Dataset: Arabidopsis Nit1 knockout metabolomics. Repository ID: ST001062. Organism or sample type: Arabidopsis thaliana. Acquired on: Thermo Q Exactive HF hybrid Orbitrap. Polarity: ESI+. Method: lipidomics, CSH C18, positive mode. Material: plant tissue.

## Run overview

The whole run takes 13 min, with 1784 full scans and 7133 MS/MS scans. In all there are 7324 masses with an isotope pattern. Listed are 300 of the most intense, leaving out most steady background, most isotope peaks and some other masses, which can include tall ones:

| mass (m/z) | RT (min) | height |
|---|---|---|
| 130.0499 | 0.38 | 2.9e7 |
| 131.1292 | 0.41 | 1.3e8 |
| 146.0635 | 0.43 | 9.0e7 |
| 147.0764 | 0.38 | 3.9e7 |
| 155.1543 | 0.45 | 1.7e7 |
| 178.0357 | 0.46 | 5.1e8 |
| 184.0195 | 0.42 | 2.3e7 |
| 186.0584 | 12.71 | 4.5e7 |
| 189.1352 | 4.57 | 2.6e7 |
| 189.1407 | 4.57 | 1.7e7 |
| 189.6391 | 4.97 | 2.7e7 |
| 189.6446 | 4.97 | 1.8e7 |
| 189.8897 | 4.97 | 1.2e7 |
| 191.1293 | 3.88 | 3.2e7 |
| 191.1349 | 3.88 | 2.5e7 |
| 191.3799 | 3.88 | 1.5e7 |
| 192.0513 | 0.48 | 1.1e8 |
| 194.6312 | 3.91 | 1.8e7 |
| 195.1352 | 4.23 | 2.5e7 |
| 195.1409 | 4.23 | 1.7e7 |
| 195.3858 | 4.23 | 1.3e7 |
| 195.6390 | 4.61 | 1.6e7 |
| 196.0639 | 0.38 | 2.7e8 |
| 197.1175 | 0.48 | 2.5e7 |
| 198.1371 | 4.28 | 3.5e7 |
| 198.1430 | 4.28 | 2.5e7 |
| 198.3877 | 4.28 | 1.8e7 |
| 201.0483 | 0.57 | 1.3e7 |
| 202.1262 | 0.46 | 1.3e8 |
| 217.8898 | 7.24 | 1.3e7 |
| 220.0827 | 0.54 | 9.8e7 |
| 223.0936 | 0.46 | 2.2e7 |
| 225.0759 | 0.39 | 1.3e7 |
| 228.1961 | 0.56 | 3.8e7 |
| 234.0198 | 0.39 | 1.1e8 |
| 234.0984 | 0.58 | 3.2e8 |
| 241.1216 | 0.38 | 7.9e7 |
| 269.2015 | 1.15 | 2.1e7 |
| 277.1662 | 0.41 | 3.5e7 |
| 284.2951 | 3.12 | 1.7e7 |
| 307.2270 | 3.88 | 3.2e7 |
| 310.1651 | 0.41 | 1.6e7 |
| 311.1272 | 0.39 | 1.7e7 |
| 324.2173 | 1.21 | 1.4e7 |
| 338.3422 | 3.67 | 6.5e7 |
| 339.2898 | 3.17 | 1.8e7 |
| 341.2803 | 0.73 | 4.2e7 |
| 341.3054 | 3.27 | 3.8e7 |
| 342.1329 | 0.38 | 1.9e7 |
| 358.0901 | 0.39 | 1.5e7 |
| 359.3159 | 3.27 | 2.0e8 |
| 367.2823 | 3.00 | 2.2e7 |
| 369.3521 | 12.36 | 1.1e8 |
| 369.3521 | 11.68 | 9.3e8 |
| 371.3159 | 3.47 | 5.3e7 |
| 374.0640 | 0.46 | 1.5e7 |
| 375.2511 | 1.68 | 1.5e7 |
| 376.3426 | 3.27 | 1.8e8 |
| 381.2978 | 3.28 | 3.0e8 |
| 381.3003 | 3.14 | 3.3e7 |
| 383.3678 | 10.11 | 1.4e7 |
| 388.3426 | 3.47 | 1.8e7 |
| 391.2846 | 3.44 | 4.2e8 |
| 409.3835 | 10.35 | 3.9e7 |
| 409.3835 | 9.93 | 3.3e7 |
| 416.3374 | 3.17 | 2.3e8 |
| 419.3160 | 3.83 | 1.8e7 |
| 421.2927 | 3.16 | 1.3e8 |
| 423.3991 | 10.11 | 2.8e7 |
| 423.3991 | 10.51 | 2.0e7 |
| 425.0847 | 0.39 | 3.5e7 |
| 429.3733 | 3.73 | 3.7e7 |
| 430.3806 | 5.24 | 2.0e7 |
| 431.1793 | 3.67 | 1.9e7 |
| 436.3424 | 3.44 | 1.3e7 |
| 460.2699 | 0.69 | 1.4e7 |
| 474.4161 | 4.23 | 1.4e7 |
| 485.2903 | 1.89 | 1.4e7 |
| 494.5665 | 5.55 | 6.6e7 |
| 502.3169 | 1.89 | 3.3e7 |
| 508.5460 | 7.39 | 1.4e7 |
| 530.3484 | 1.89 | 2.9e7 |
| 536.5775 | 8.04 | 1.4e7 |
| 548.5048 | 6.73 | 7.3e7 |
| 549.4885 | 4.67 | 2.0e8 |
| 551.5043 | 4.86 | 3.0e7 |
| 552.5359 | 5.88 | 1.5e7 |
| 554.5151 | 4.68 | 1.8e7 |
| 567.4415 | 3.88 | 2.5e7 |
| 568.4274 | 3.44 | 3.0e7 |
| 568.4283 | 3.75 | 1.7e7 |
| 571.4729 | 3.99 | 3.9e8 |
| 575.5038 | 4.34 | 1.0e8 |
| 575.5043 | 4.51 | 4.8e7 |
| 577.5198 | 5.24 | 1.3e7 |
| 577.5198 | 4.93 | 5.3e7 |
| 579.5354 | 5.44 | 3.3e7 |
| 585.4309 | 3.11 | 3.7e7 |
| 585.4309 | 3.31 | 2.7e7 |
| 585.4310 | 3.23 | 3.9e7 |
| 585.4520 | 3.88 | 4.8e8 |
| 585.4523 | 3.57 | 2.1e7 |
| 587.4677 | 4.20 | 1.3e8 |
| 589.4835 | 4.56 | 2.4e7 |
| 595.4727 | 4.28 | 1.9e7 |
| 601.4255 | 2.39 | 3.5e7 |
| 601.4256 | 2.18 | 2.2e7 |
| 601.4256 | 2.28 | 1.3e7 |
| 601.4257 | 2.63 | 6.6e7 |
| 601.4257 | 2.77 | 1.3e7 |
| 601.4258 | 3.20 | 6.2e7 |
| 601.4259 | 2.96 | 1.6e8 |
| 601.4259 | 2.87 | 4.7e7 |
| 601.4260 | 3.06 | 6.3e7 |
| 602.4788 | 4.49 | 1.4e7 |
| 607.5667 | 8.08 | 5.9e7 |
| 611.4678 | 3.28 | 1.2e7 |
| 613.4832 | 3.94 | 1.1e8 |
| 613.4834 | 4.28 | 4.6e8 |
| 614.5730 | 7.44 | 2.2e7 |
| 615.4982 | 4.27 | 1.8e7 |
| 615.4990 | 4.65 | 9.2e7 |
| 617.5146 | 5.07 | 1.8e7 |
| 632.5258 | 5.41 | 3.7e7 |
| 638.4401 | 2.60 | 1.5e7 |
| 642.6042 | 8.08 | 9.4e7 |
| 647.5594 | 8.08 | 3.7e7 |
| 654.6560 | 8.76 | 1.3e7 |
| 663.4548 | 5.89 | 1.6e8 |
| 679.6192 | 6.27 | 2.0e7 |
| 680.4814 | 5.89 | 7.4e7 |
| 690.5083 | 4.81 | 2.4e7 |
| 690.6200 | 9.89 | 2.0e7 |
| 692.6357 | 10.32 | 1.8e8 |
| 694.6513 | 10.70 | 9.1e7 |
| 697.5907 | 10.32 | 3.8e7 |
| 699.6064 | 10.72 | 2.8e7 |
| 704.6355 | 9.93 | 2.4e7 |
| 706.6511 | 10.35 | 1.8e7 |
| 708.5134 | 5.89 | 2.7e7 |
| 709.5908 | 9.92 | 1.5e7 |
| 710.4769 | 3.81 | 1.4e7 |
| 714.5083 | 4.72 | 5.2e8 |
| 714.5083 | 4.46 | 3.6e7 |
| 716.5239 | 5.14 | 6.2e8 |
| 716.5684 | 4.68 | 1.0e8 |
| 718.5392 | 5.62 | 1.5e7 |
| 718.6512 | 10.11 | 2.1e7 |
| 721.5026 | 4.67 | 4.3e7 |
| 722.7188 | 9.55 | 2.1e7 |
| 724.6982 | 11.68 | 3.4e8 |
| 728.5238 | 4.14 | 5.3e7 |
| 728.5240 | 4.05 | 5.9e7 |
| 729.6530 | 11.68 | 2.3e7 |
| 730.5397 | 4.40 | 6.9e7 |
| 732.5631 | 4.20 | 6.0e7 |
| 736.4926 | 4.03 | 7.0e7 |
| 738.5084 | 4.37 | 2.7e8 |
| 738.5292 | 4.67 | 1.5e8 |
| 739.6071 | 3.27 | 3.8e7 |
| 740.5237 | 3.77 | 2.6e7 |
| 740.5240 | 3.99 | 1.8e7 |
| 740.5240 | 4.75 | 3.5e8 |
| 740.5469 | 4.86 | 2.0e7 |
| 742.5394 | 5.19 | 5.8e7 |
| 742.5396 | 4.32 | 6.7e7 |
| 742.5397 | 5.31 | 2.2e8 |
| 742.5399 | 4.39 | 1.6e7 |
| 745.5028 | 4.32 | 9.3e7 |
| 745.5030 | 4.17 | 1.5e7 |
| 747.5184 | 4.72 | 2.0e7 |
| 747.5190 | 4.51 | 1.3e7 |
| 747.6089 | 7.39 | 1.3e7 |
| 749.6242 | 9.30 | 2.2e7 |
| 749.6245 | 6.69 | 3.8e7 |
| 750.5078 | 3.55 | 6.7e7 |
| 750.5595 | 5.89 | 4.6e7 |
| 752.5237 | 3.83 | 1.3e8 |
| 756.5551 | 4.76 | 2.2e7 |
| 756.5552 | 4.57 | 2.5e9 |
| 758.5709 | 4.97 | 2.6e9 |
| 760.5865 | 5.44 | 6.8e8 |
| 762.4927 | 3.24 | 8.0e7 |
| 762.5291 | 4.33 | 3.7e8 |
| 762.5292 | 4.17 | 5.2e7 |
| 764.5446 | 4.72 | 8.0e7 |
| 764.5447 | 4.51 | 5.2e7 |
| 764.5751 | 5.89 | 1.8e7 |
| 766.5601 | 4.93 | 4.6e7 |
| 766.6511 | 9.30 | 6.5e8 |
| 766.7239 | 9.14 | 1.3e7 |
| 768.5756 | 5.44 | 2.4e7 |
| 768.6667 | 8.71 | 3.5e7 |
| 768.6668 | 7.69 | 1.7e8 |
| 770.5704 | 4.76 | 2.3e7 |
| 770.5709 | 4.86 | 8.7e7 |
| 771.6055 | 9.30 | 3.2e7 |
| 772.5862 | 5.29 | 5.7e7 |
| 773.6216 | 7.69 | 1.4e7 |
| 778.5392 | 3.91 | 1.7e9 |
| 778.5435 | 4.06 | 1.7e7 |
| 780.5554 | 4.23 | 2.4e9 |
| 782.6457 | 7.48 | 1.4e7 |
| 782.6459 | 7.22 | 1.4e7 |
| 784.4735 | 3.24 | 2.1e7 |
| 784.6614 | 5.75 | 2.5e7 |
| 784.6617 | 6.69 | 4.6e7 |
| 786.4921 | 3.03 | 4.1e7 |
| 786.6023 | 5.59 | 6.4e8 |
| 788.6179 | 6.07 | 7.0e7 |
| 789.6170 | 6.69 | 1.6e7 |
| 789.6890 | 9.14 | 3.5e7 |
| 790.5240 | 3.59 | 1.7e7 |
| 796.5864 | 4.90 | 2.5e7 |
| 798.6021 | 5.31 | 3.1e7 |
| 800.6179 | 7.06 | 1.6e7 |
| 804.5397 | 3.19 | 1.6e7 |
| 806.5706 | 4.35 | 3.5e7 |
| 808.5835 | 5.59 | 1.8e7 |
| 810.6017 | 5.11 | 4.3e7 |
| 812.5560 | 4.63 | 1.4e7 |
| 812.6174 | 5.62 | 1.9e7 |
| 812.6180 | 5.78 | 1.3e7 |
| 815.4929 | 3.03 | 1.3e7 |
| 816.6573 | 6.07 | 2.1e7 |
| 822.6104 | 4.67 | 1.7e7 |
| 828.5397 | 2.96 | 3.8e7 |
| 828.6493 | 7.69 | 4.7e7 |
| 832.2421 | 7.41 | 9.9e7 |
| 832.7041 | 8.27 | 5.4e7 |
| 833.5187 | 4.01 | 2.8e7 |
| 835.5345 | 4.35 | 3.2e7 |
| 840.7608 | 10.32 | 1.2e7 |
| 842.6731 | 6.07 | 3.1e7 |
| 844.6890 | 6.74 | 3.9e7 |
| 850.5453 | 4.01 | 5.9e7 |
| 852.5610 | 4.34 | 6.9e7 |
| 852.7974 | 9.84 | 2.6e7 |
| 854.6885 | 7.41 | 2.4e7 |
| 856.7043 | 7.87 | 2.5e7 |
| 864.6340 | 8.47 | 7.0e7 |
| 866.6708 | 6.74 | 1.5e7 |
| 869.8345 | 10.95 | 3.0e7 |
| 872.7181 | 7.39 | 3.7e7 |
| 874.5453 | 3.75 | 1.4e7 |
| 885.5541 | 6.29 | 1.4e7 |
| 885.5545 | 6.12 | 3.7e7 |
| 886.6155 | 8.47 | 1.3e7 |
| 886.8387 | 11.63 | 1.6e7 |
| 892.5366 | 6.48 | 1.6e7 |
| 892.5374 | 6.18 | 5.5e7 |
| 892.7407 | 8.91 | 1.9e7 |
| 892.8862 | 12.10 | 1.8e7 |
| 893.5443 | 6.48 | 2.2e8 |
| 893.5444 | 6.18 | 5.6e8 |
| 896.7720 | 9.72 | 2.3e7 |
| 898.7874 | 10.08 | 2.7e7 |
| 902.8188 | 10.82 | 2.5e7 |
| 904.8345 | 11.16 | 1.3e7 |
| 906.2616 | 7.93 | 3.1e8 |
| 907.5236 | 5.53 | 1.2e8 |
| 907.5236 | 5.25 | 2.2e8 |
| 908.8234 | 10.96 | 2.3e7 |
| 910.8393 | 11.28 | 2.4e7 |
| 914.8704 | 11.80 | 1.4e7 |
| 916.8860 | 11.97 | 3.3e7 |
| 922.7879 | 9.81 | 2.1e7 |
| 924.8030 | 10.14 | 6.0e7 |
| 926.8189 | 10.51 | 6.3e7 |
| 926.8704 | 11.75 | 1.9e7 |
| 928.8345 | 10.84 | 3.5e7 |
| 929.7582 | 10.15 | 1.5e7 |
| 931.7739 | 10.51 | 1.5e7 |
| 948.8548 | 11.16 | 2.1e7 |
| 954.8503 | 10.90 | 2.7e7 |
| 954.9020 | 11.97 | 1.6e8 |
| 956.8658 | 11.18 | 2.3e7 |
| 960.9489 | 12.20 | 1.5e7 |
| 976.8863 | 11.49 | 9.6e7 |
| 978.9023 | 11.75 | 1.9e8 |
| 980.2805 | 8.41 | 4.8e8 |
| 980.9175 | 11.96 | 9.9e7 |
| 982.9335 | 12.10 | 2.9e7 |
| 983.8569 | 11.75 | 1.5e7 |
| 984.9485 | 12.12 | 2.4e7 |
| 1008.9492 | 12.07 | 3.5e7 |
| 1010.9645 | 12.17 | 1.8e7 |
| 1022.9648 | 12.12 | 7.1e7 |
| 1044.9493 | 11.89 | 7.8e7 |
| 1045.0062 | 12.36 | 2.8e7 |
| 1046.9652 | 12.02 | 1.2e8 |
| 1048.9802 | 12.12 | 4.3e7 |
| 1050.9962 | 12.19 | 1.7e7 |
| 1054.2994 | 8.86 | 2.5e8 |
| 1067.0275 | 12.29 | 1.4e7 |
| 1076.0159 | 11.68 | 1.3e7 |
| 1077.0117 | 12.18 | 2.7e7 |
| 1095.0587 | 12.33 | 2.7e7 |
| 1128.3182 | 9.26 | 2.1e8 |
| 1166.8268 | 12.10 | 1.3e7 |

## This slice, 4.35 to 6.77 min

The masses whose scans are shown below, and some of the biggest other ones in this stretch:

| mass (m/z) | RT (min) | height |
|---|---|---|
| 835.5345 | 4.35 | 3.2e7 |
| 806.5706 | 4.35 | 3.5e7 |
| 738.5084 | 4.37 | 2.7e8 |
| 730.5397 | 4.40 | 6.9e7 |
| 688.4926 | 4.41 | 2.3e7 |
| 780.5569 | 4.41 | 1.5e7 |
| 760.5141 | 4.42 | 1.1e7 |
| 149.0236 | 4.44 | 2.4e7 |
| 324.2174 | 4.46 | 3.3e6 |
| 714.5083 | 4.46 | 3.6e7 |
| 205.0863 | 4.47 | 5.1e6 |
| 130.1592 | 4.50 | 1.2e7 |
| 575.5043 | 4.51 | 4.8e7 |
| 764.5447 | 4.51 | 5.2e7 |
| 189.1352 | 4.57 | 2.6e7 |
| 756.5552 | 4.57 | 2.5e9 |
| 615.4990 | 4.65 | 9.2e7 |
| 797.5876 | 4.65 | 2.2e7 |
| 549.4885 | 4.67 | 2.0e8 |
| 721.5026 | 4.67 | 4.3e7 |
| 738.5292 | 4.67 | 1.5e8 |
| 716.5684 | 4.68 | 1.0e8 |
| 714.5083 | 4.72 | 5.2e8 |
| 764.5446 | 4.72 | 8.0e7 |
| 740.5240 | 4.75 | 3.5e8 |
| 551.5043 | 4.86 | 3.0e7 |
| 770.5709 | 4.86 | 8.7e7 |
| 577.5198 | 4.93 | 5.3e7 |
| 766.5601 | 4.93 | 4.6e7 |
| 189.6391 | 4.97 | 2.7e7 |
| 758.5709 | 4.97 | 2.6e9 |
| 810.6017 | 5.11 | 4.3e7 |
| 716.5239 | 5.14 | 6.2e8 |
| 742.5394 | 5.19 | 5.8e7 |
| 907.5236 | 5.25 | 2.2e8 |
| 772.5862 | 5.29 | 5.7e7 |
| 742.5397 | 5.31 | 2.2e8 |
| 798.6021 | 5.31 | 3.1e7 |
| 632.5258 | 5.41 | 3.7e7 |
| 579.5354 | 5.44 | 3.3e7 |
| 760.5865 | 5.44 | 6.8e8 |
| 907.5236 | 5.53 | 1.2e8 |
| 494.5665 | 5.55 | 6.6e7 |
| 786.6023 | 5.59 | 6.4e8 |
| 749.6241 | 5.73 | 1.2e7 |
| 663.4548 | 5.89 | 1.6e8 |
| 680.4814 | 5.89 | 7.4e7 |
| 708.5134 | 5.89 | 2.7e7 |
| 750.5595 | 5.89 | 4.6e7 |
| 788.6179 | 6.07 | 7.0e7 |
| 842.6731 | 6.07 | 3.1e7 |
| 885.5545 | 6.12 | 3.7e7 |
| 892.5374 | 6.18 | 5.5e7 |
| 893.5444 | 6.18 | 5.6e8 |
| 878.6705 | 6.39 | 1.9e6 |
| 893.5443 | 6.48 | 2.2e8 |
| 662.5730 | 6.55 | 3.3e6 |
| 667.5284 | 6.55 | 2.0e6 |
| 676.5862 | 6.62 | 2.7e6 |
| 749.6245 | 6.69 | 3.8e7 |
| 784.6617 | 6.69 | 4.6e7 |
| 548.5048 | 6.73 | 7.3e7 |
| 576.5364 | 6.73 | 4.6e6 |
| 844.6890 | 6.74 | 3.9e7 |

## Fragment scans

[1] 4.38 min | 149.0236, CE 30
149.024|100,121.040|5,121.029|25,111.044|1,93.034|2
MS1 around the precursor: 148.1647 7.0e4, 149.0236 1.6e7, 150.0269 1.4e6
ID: Composition C8H5O3+; not identified further.
Peaks:
m/z 93.034 C6H5O+ loss of C2O2
m/z 121.029 C7H5O2+ loss of CO
m/z 149.024 C8H5O3+ precursor

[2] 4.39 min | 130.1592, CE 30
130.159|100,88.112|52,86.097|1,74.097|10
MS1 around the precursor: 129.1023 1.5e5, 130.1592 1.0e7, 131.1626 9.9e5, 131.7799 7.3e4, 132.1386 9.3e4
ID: Composition C8H20N+; not identified further. Likely class: Organonitrogen compounds.
Peaks:
m/z 74.097 C4H12N+ loss of C4H8
m/z 88.112 C5H14N+ loss of C3H6
m/z 130.159 C8H20N+ precursor

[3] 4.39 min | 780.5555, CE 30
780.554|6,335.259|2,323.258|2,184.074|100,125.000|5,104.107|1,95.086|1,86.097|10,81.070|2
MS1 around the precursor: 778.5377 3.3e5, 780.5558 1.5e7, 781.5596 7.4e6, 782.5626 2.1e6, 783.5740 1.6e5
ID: Fragments are those of a phosphatidylcholine. Mass fits PC 36:5, C44H78NO8P, as [M+H]+. Only the total of carbons and double bonds is known.
Peaks:
m/z 86.097 C5H12N+
m/z 125.000 C2H6O4P+
m/z 184.074 C5H15NO4P+
m/z 780.554 C44H79NO8P+ precursor

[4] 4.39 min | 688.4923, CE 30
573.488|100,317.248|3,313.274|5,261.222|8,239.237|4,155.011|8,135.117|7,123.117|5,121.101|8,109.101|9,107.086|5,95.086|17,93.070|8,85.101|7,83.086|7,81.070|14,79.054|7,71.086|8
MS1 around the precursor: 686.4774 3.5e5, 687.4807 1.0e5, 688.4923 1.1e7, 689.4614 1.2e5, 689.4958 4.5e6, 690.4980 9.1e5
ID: Composition C37H71NO8P+; not identified further. Likely class: Glycerophospholipids.
Peaks:
m/z 71.086 C5H11+
m/z 79.054 C6H7+
m/z 81.070 C6H9+
m/z 83.086 C6H11+
m/z 85.101 C6H13+
m/z 93.070 C7H9+
m/z 95.086 C7H11+
m/z 107.086 C8H11+
m/z 109.101 C8H13+
m/z 123.117 C9H15+
m/z 135.117 C10H15+
m/z 155.011 C3H8O5P+
m/z 239.237 C16H31O+
m/z 261.222 C18H29O+
m/z 313.274 C19H37O3+

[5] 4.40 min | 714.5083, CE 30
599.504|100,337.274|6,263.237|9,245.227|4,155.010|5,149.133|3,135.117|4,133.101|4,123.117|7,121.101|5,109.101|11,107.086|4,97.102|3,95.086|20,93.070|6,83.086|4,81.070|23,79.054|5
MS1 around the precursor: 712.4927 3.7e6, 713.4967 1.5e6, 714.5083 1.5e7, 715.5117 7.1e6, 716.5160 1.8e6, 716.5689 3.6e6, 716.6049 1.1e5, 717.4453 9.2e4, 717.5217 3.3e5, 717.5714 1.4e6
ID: Composition C39H73NO8P+; not identified further. Likely class: Glycerophospholipids.
Peaks:
m/z 79.054 C6H7+
m/z 81.070 C6H9+
m/z 83.086 C6H11+
m/z 93.070 C7H9+
m/z 95.086 C7H11+
m/z 107.086 C8H11+
m/z 109.101 C8H13+
m/z 123.117 C9H15+
m/z 155.010 C3H8O5P+
m/z 245.227 C18H29+
m/z 263.237 C18H31O+
m/z 337.274 C21H37O3+

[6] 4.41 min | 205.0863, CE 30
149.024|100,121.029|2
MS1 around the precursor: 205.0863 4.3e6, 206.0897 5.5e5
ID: Composition C12H13O3+; not identified further.
Peaks:
m/z 149.024 C8H5O3+ loss of C4H8

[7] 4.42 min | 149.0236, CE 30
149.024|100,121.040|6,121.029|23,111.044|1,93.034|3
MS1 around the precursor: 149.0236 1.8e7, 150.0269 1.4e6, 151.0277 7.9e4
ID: Composition C8H5O3+; not identified further.
Peaks:
m/z 93.034 C6H5O+ loss of C2O2
m/z 121.029 C7H5O2+ loss of CO
m/z 149.024 C8H5O3+ precursor

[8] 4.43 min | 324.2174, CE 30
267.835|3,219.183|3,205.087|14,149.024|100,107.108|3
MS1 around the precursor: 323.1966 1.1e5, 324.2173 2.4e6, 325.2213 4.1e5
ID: Composition C18H30NO4+; not identified further. Likely class: Benzene and substituted derivatives.
Ranked candidates for C18H26O4 [M+NH4]+:
Dipentyl phthalate, CCCCCOC(=O)c1ccccc1C(=O)OCCCCC 0.10
other 0.90
Peaks:
m/z 149.024 C8H5O3+

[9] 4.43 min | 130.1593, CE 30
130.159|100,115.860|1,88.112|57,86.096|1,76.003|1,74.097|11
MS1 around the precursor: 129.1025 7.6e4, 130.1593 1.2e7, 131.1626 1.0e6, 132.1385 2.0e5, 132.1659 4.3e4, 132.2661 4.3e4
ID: Composition C8H20N+; not identified further. Likely class: Organonitrogen compounds.
Peaks:
m/z 74.097 C4H12N+ loss of C4H8
m/z 88.112 C5H14N+ loss of C3H6
m/z 130.159 C8H20N+ precursor

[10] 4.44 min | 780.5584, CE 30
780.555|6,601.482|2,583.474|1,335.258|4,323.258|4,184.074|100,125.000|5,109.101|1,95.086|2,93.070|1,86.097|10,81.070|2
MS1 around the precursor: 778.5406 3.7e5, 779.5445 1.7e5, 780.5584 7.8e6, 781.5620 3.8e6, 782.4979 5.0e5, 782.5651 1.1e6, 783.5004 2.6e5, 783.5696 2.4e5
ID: Ion C44H79NO8P+, likely [M+H]+ of C44H78NO8P; structure open. Likely class: Glycerophospholipids.
Peaks:
m/z 86.097 C5H12N+
m/z 125.000 C2H6O4P+
m/z 184.074 C5H15NO4P+
m/z 780.555 C44H79NO8P+ precursor

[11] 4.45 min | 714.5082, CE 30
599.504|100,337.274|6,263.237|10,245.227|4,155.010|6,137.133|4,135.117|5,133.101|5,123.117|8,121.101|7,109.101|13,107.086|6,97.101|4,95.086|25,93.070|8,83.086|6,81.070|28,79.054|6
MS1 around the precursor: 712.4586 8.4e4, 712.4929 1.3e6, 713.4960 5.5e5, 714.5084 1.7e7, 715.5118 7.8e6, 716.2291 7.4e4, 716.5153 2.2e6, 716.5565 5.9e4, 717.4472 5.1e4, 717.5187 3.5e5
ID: Composition C39H73NO8P+; not identified further. Likely class: Glycerophospholipids.
Peaks:
m/z 79.054 C6H7+
m/z 81.070 C6H9+
m/z 83.086 C6H11+
m/z 93.070 C7H9+
m/z 95.086 C7H11+
m/z 97.101 C7H13+
m/z 107.086 C8H11+
m/z 109.101 C8H13+
m/z 123.117 C9H15+
m/z 133.101 C10H13+
m/z 135.117 C10H15+
m/z 137.133 C10H17+
m/z 155.010 C3H8O5P+
m/z 263.237 C18H31O+
m/z 337.274 C21H37O3+

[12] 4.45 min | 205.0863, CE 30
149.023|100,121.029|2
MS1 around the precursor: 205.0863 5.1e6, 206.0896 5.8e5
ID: Composition C12H13O3+; not identified further.
Peaks:
m/z 149.023 C8H5O3+ loss of C4H8

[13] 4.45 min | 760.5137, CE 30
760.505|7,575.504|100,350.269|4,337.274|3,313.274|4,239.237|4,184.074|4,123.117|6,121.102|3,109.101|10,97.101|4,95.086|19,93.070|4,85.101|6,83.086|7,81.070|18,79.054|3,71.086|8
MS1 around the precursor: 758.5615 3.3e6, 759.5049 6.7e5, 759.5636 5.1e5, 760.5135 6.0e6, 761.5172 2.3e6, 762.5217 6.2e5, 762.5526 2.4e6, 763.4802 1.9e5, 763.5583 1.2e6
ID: PS 34:2, C40H74NO10P, [M+H]+; phosphatidylserine by its class-specific fragments.
Peaks:
m/z 71.086 C5H11+
m/z 81.070 C6H9+
m/z 83.086 C6H11+
m/z 85.101 C6H13+
m/z 93.070 C7H9+
m/z 95.086 C7H11+
m/z 97.101 C7H13+
m/z 109.101 C8H13+
m/z 123.117 C9H15+
m/z 350.269 C21H36NO3+
m/z 575.504 C37H67O4+
m/z 760.505 C40H75NO10P+ precursor

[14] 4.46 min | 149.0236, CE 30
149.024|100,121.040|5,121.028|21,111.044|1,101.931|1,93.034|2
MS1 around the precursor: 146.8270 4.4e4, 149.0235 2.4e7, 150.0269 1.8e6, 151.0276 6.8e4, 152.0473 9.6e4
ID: Composition C8H5O3+; not identified further.
Peaks:
m/z 93.034 C6H5O+ loss of C2O2
m/z 121.028 C7H5O2+ loss of CO
m/z 149.024 C8H5O3+ precursor

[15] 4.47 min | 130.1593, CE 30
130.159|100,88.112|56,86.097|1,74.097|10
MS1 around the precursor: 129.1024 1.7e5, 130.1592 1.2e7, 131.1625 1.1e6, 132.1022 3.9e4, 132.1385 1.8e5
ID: Composition C8H20N+; not identified further. Likely class: Organonitrogen compounds.
Peaks:
m/z 74.097 C4H12N+ loss of C4H8
m/z 88.112 C5H14N+ loss of C3H6
m/z 130.159 C8H20N+ precursor

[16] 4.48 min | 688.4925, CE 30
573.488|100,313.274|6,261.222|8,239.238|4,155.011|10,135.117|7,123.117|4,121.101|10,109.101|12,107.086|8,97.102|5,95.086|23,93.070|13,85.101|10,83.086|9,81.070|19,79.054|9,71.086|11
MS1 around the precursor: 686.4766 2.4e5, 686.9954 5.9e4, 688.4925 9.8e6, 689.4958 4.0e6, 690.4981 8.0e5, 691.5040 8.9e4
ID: Composition C37H71NO8P+; not identified further. Likely class: Glycerophospholipids.
Peaks:
m/z 71.086 C5H11+
m/z 79.054 C6H7+
m/z 81.070 C6H9+
m/z 83.086 C6H11+
m/z 85.101 C6H13+
m/z 93.070 C7H9+
m/z 95.086 C7H11+
m/z 97.102 C7H13+
m/z 107.086 C8H11+
m/z 109.101 C8H13+
m/z 123.117 C9H15+
m/z 135.117 C10H15+
m/z 155.011 C3H8O5P+
m/z 239.238 C16H31O+
m/z 261.222 C18H29O+
m/z 313.274 C19H37O3+

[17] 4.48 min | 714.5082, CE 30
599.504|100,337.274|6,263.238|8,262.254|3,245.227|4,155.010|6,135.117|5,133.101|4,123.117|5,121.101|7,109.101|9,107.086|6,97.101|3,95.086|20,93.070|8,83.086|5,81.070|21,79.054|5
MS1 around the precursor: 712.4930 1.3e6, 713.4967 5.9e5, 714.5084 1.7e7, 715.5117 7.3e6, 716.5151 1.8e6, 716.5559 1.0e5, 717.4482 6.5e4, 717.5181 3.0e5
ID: Composition C39H73NO8P+; not identified further. Likely class: Glycerophospholipids.
Peaks:
m/z 79.054 C6H7+
m/z 81.070 C6H9+
m/z 83.086 C6H11+
m/z 93.070 C7H9+
m/z 95.086 C7H11+
m/z 107.086 C8H11+
m/z 109.101 C8H13+
m/z 123.117 C9H15+
m/z 135.117 C10H15+
m/z 155.010 C3H8O5P+
m/z 263.238 C18H31O+
m/z 337.274 C21H37O3+

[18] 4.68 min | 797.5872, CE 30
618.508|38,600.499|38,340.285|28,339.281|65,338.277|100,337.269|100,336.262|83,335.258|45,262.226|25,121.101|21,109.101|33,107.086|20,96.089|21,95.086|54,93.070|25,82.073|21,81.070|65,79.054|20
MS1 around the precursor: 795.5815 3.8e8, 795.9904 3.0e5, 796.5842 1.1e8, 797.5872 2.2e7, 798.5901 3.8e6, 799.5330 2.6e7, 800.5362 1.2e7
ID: Tentative composition C45H83NO8P+. The selected precursor is its M+1 isotope peak.

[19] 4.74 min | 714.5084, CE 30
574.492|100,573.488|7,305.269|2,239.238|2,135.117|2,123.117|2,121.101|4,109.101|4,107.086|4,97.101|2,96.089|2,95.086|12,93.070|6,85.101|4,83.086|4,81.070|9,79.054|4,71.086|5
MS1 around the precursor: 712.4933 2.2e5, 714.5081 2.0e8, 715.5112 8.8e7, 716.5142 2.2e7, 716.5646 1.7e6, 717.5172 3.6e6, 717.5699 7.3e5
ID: Composition C39H73NO8P+; not identified further.

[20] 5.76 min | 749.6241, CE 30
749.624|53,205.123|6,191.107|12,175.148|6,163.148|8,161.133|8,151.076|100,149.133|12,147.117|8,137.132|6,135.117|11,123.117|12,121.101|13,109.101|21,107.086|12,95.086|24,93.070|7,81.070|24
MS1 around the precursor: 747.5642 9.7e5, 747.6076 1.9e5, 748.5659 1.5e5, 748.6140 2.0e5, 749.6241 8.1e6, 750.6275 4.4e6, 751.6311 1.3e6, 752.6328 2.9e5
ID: Tentative composition C53H81O2+. Likely class: Prenol lipids.
Ranked candidates for C53H80O2 [M+H]+:
Plastoquinone, CC(C)=CCCC(C)=CCCC(C)=CCCC(C)=CCCC(C)=CCCC(C)=CCCC(C)=CCCC(C)=CCCC(C)=CCC1=CC(=O)C(C)=C(C)C1=O 0.23
CC(C)=CCCC(C)=CCCC(C)=CCCC(C)=CCCC(C)=CCCC=C(C)CCC(C)=CCCC(C)=CCCC(C)=CCC1=CC(=O)C(C)=C(C)C1=O 0.04
other 0.73
Peaks:
m/z 81.070 C6H9+
m/z 93.070 C7H9+
m/z 95.086 C7H11+
m/z 107.086 C8H11+
m/z 109.101 C8H13+
m/z 123.117 C9H15+
m/z 135.117 C10H15+
m/z 137.132 C10H17+
m/z 147.117 C11H15+
m/z 149.133 C11H17+
m/z 151.076 C9H11O2+
m/z 161.133 C12H17+
m/z 163.148 C12H19+
m/z 175.148 C13H19+
m/z 191.107 C12H15O2+
m/z 205.123 C13H17O2+
m/z 749.624 C53H81O2+ precursor

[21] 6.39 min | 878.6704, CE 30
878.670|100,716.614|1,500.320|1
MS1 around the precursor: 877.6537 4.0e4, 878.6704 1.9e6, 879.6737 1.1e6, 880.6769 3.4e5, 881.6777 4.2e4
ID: Ion C49H93NNaO10+, likely [M+Na]+ of C49H93NO10; structure open. This scan alone may not settle the call.
Peaks:
m/z 500.320 C24H47NNaO8+
m/z 878.670 C49H93NNaO10+ precursor

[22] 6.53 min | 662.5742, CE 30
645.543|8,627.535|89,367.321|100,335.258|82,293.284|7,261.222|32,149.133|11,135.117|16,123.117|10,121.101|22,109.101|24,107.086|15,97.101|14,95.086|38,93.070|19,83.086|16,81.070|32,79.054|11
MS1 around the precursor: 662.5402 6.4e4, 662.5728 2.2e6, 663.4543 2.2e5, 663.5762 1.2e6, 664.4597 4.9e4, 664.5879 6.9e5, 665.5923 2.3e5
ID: Fragments are those of a diacylglycerol. Mass fits DG 18:3_20:1, C41H72O5, as [M+NH4]+. Chain lengths come from the fragments; sn-positions and double-bond positions are open.
Peaks:
m/z 79.054 C6H7+
m/z 81.070 C6H9+
m/z 83.086 C6H11+
m/z 93.070 C7H9+
m/z 95.086 C7H11+
m/z 97.101 C7H13+
m/z 107.086 C8H11+
m/z 109.101 C8H13+
m/z 123.117 C9H15+
m/z 135.117 C10H15+
m/z 149.133 C11H17+
m/z 261.222 C18H29O+
m/z 293.284 C20H37O+
m/z 335.258 C21H35O3+
m/z 367.321 C23H43O3+
m/z 627.535 C41H71O4+ loss of H2O + NH3

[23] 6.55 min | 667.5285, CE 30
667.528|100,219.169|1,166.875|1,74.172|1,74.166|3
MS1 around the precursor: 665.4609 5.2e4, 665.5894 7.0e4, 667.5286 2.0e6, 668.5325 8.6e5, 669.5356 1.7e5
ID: Elutes with scan 22, and together they fit one molecule, C41H72O5, as [M+NH4]+ there and [M+Na]+ here. That would make the ion C41H72NaO5+.

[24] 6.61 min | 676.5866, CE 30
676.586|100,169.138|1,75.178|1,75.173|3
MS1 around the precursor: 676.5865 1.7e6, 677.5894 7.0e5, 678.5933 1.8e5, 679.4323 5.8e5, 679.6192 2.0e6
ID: Composition C40H79NNaO5+; not identified further. Another ion of the same compound would help confirm this.

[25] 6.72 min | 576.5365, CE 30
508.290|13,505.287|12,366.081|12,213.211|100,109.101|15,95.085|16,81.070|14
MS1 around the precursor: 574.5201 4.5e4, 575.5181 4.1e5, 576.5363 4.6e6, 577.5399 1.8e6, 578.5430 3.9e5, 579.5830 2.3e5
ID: Fragments with one fitting formula: 109.101 C8H13+, 95.085 C7H11+, 81.070 C6H9+. No confident formula. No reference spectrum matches.

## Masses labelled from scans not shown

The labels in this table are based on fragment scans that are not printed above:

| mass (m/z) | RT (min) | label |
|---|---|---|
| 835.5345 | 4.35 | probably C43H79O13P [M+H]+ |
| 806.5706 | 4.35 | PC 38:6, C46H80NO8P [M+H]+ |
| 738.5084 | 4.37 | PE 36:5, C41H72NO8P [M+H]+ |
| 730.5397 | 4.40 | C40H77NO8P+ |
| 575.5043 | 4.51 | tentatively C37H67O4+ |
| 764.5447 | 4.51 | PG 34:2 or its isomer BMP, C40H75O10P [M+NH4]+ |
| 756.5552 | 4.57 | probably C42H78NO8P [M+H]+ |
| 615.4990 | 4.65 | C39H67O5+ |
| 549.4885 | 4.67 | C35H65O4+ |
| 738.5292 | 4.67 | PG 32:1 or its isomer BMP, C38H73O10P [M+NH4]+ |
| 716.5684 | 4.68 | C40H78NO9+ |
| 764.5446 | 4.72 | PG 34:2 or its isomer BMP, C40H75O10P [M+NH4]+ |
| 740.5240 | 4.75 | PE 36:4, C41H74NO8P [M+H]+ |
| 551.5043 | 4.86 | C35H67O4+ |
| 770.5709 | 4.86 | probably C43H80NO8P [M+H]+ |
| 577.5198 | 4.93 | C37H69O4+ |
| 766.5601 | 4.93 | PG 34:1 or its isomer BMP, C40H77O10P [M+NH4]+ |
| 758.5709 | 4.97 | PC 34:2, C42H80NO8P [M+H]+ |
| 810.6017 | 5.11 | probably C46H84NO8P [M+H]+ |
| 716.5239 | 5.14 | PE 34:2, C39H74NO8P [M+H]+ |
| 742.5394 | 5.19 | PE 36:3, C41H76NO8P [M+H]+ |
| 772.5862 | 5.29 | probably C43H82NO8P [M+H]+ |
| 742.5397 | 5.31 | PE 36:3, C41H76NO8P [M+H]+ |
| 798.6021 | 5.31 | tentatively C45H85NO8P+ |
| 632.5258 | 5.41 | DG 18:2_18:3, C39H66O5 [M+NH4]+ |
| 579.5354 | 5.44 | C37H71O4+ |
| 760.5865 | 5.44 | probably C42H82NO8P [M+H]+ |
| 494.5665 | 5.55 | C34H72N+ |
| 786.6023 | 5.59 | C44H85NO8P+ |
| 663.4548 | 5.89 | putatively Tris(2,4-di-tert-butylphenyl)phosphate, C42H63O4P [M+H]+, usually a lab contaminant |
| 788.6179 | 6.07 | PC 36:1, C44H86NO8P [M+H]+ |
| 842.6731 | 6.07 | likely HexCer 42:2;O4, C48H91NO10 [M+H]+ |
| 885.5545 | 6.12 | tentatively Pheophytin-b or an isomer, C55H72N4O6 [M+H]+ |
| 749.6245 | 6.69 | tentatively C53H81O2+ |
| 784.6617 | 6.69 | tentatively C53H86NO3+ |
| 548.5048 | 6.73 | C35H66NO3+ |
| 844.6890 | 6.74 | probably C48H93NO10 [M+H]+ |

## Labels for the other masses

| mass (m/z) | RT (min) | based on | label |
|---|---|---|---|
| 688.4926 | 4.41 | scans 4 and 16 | C37H71NO8P+ |
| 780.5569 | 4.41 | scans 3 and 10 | PC 36:5, C44H78NO8P [M+H]+ |
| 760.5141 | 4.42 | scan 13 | PS 34:2, C40H74NO10P [M+H]+ |
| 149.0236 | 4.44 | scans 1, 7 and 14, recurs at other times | C8H5O3+ (perhaps background, or a peak's tail) |
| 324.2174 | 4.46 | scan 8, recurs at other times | C18H30NO4+ (perhaps background, or a peak's tail) |
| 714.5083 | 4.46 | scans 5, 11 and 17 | C39H73NO8P+ |
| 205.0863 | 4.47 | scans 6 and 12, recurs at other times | C12H13O3+ (perhaps background, or a peak's tail) |
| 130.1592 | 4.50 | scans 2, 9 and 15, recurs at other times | C8H20N+ (perhaps background, or a peak's tail) |
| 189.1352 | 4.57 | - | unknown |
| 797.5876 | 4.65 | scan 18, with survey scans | probably an isotope peak of 794.5787 |
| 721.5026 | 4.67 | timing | probably [M+H]+ of the molecule that gives 738.5292 (PG 32:1 or its isomer BMP) |
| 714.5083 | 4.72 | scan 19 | probably C39H73NO8P+ |
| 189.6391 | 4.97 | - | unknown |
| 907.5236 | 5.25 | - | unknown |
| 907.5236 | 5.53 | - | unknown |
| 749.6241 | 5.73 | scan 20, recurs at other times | tentatively C53H81O2+ (perhaps background, or a peak's tail) |
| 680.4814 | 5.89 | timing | probably [M+NH4]+ of the molecule that gives 663.4548 (putatively Tris(2,4-di-tert-butylphenyl)phosphate), usually a lab contaminant |
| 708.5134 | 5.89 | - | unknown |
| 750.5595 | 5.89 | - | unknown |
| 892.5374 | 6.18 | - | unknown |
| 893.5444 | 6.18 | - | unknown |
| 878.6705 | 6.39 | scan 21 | probably C49H93NO10 [M+Na]+ |
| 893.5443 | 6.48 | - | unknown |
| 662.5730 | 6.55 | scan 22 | DG 18:3_20:1, C41H72O5 [M+NH4]+ |
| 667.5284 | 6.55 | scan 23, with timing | probably [M+Na]+ of the molecule that gives 662.5730 (DG 18:3_20:1) |
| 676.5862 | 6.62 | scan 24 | probably C40H79NNaO5+ |
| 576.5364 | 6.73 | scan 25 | unknown |

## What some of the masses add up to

- At 4.67 min, 2 masses probably come from one molecule, PG 32:1 or its isomer BMP (C38H73O10P): 738.5292 [M+NH4]+ and 721.5026 [M+H]+.
- At 5.89 min, 2 masses probably come from one molecule, putatively Tris(2,4-di-tert-butylphenyl)phosphate (C42H63O4P), usually a lab contaminant: 663.4548 [M+H]+ and 680.4814 [M+NH4]+.
- At 6.55 min, 2 masses probably come from one molecule, DG 18:3_20:1 (C41H72O5): 662.5730 [M+NH4]+ and 667.5284 [M+Na]+.